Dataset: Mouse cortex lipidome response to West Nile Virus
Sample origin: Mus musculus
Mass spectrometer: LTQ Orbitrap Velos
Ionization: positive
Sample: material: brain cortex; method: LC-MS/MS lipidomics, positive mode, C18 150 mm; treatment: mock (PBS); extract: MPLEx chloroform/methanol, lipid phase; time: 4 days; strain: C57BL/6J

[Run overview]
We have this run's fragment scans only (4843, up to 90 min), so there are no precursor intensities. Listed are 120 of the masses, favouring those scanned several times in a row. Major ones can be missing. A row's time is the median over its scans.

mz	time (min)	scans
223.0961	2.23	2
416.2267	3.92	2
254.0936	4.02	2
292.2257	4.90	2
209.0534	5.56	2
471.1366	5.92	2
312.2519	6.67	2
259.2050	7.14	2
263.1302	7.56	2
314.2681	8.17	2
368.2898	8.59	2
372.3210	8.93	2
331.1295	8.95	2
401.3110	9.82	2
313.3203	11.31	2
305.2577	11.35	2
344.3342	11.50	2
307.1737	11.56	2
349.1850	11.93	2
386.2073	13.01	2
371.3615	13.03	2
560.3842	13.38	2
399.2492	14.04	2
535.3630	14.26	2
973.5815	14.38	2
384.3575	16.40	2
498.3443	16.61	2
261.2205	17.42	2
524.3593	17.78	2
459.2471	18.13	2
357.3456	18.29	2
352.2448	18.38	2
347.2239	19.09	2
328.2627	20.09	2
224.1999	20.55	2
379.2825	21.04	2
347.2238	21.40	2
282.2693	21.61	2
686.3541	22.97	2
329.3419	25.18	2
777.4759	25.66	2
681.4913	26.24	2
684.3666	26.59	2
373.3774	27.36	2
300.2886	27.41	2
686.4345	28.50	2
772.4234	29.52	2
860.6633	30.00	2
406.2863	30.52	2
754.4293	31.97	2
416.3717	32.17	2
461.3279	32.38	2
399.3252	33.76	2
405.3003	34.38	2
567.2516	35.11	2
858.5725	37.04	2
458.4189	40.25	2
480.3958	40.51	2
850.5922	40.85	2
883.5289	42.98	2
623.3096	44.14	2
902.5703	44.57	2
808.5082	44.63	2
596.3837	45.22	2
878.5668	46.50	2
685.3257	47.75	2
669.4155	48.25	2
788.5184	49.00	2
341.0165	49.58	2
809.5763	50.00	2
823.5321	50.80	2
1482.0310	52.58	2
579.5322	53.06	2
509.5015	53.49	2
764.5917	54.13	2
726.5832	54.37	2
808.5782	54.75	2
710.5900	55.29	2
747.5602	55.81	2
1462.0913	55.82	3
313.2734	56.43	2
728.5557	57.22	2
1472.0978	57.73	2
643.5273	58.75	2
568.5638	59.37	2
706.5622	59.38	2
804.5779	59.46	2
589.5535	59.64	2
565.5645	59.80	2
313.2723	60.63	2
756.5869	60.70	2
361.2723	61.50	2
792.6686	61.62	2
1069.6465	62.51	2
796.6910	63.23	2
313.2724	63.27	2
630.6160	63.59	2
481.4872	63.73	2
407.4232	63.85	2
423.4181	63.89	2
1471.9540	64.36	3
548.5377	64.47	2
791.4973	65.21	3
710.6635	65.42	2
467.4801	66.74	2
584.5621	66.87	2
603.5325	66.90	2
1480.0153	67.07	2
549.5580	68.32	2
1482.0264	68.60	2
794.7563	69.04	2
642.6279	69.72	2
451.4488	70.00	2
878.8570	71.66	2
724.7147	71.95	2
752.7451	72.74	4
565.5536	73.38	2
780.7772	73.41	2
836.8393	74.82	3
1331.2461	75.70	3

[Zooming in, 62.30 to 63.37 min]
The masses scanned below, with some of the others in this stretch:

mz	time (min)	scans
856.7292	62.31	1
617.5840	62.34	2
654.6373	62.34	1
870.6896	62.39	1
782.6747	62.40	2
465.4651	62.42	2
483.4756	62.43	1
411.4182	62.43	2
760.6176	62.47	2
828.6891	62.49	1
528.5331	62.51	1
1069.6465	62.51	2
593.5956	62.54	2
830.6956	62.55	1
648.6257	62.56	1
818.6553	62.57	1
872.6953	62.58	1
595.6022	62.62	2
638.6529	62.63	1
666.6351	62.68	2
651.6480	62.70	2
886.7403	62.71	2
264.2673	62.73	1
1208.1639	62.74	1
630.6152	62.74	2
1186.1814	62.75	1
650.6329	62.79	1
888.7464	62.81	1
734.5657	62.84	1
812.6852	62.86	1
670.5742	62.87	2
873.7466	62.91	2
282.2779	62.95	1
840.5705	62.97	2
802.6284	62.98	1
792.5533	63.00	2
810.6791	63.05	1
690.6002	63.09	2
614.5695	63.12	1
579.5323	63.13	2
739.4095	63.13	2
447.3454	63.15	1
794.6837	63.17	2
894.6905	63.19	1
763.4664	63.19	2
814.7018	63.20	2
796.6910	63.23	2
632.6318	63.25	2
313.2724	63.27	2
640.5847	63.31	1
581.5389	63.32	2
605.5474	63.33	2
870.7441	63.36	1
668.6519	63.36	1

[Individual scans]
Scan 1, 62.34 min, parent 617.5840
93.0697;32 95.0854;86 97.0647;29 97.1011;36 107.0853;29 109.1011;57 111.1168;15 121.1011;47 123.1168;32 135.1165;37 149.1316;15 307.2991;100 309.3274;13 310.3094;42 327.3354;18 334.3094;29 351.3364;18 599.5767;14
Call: Ion C41H77O3+; neutral C41H76O3, RDBE 4; structure open.

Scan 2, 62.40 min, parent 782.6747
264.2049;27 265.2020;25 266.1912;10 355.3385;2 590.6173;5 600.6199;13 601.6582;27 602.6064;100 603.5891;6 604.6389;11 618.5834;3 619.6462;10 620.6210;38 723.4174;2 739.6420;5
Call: Ion formula probably C47H90NO7+. The selected precursor is its M+2 isotope peak.

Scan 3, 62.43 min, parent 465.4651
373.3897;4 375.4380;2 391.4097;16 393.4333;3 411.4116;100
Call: Ion formula probably C31H61O2+. Another ion of the same compound would help confirm this. Much of the strong signal is not assigned to this ion.

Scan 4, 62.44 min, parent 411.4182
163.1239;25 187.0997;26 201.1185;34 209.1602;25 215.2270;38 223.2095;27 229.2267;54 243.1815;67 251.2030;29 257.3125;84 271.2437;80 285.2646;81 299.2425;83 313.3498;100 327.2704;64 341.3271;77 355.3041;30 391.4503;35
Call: Ion formula probably C27H55O2+. A better scan would help confirm this. Much of the strong signal is not assigned to this ion.

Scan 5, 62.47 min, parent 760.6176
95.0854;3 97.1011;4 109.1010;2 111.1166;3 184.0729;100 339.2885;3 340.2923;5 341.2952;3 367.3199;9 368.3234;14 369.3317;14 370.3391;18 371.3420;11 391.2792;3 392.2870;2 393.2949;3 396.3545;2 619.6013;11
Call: Mass differences fit C2H8NO4P to 619.6013. Ion formula probably C43H87NO7P+. Class: Glycerophospholipids.

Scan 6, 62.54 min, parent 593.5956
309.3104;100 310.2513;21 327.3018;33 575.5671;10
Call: Ion formula probably C38H77N2O2+. A better scan would help confirm this. Much of the strong signal is not assigned to this ion.

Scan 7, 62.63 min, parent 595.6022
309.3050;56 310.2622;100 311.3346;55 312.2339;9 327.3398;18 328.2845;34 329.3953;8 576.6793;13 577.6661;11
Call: Ion formula probably C38H77N2O2+. The selected precursor is its M+2 isotope peak.

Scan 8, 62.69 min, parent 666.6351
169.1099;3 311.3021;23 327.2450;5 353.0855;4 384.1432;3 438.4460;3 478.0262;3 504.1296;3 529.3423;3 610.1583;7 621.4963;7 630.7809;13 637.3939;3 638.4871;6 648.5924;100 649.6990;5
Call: Composition C42H84NO4+; not identified further. A better scan would help confirm this. Much of the strong signal is not assigned to this ion.

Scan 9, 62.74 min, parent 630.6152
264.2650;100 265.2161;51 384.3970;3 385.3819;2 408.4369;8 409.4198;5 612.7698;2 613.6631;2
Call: Ion formula probably C42H80NO2+. A better scan would help confirm this.

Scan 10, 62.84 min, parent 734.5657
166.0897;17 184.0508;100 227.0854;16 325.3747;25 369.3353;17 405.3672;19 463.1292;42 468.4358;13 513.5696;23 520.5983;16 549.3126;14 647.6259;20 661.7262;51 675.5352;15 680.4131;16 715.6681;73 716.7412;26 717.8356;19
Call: Probably PA 37:1, C40H77O8P, as [M+NH4]+.

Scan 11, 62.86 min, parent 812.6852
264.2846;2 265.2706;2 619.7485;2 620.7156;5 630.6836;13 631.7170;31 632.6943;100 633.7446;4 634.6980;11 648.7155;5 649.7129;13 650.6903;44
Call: Ion formula probably C48H95NO6P+. Another ion of the same compound would help confirm this.

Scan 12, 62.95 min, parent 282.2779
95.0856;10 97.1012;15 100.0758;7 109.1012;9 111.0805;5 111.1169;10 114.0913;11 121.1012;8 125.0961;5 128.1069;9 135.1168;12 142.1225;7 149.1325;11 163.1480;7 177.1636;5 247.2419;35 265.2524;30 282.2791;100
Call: Mass differences fit NH3 to 265.2524, H2O + NH3 to 247.2419. Tentatively the lipid FA 18:1 amide (C18H35NO, [M+H]+).

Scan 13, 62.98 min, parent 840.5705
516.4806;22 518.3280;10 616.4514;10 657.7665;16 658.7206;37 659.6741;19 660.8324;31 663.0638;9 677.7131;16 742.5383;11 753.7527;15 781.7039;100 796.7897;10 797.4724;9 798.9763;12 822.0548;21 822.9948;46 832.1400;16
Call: Ion formula probably C46H83NO10P+.

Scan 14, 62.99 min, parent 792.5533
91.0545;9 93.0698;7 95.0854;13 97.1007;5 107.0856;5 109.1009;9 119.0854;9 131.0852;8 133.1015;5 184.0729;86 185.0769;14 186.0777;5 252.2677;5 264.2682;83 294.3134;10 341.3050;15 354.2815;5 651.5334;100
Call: Composition C45H79NO8P+; not identified further. Class: Glycerophospholipids.

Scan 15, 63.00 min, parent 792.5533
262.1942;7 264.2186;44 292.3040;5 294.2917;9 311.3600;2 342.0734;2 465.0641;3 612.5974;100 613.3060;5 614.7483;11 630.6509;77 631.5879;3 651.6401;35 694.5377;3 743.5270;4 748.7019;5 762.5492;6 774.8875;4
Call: Ion formula probably C45H79NO8P+. A better scan would help confirm this. Much of the strong signal is not assigned to this ion.

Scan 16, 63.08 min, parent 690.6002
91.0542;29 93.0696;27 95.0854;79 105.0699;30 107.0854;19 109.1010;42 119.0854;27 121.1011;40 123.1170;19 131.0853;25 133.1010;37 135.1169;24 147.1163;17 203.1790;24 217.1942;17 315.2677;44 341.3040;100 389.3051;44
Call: Ion formula probably C43H80NO5+.

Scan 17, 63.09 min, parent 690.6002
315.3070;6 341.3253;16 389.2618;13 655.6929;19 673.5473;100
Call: Composition C43H80NO5+; not identified further. A better scan would help confirm this. Much of the strong signal is not assigned to this ion.

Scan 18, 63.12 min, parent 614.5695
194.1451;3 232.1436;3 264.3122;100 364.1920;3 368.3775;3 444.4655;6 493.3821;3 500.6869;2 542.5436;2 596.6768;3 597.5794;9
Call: Ion formula probably C37H76NO5+. A better scan would help confirm this. Much of the strong signal is not assigned to this ion.

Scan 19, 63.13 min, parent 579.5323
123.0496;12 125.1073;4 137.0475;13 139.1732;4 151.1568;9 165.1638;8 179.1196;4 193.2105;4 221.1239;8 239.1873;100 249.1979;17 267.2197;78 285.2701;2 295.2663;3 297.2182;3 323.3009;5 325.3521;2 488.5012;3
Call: Composition C37H71O4+; not identified further. A better scan would help confirm this.

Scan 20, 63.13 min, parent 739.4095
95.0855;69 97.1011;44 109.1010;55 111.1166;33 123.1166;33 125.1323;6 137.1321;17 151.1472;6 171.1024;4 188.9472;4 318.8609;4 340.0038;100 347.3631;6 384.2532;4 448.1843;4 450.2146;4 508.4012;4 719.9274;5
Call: Low-mass fragments fit 123.1166 C9H15+, 111.1166 C8H15+, 109.1010 C8H13+, 97.1011 C7H13+, 95.0855 C7H11+. Formula: undetermined. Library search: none.

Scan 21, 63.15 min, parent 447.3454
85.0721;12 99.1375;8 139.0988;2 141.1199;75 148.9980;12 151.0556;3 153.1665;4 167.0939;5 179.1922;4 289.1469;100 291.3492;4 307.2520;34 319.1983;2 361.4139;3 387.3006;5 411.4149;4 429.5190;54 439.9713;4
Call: Ion formula probably C28H47O4+. A better scan would help confirm this. Much of the strong signal is not assigned to this ion.

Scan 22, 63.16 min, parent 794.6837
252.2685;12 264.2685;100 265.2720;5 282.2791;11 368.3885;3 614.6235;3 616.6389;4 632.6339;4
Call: Ion C48H92NO7+, likely [M+H-H2O]+ of C48H93NO8; structure open. Class: Sphingolipids.

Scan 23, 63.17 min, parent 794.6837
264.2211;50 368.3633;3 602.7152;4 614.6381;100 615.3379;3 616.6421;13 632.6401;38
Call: Probably HexCer 42:1;O2, C48H93NO8, as [M+H-H2O]+.

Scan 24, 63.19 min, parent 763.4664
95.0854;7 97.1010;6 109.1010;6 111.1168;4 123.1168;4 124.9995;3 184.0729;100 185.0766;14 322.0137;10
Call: Low-mass fragments fit 109.1010 C8H13+, 97.1010 C7H13+, 95.0854 C7H11+. Formula: undetermined. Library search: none.

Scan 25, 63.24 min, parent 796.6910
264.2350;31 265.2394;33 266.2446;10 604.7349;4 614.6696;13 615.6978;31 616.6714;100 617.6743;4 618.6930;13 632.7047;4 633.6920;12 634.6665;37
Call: Ion formula probably C48H92NO7+. The selected precursor is its M+2 isotope peak.

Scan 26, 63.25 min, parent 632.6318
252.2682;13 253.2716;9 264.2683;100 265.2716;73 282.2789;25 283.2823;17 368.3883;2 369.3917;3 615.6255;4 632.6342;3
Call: Cer 18:1;O2/24:0, C42H83NO3, [M+H-H2O]+; ceramide by its class-specific fragments.

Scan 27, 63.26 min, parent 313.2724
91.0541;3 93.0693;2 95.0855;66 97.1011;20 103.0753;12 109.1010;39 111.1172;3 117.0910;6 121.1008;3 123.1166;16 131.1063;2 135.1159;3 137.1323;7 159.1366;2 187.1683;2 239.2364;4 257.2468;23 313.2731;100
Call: Composition C19H37O3+; not identified further. Class: Glycerolipids.

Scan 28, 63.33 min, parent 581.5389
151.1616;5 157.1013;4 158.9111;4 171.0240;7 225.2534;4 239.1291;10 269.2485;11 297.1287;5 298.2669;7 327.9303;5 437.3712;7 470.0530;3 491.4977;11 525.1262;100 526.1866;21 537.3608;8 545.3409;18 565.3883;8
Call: Ion formula probably C37H71O4+. The selected precursor is its M+2 isotope peak.

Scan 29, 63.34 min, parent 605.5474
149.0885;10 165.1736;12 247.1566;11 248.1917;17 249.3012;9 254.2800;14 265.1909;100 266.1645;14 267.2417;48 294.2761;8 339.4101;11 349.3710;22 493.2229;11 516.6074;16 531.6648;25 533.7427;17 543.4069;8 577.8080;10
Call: Composition C39H73O4+; not identified further. A better scan would help confirm this.

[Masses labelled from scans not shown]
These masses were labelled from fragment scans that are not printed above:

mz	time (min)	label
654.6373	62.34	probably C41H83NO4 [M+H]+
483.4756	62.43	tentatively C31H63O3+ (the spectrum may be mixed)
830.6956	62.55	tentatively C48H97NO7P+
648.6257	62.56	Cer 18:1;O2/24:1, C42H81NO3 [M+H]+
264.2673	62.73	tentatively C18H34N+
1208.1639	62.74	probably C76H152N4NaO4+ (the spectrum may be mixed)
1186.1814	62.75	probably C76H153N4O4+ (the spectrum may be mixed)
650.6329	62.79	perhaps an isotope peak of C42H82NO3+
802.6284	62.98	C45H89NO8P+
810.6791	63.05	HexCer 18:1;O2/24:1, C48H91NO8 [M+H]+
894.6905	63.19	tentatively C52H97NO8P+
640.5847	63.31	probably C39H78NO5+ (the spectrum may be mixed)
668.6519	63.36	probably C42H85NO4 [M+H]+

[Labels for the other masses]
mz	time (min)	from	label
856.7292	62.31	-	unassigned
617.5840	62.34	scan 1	C41H77O3+
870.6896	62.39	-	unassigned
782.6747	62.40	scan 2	perhaps an isotope peak of C47H90NO7+
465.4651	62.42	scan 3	tentatively C31H61O2+ (the spectrum may be mixed)
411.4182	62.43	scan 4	tentatively C27H55O2+ (the spectrum may be mixed)
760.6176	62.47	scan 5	tentatively C43H87NO7P+
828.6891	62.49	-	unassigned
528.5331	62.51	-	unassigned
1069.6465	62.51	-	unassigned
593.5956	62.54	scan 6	tentatively C38H77N2O2+ (the spectrum may be mixed)
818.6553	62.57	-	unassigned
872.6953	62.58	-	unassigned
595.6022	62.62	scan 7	perhaps an isotope peak of C38H77N2O2+
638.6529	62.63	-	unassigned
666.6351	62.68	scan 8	probably C42H84NO4+ (the spectrum may be mixed)
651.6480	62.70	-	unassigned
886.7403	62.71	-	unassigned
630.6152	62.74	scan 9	tentatively C42H80NO2+
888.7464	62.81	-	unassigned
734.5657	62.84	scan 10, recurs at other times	likely PA 37:1, C40H77O8P [M+NH4]+ (perhaps background, or a peak's tail)
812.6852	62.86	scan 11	tentatively C48H95NO6P+
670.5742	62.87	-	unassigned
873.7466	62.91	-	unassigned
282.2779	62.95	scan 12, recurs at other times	tentatively FA 18:1 amide, C18H35NO [M+H]+, usually a lab contaminant (perhaps background, or a peak's tail)
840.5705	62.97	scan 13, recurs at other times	tentatively C46H83NO10P+ (perhaps background, or a peak's tail)
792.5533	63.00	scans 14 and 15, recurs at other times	C45H79NO8P+ (perhaps background, or a peak's tail)
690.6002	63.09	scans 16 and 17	tentatively C43H80NO5+
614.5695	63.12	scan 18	tentatively C37H76NO5+ (the spectrum may be mixed)
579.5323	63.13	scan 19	probably C37H71O4+
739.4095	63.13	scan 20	unassigned
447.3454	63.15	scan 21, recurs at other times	tentatively C28H47O4+ (the spectrum may be mixed) (perhaps background, or a peak's tail)
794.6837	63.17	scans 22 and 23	likely HexCer 42:1;O2, C48H93NO8 [M+H-H2O]+
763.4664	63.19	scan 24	unassigned
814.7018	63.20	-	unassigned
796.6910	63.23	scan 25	perhaps an isotope peak of C48H92NO7+
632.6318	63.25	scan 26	Cer 18:1;O2/24:0, C42H83NO3 [M+H-H2O]+
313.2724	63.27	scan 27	C19H37O3+
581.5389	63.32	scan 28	perhaps an isotope peak of C37H71O4+
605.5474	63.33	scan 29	probably C39H73O4+
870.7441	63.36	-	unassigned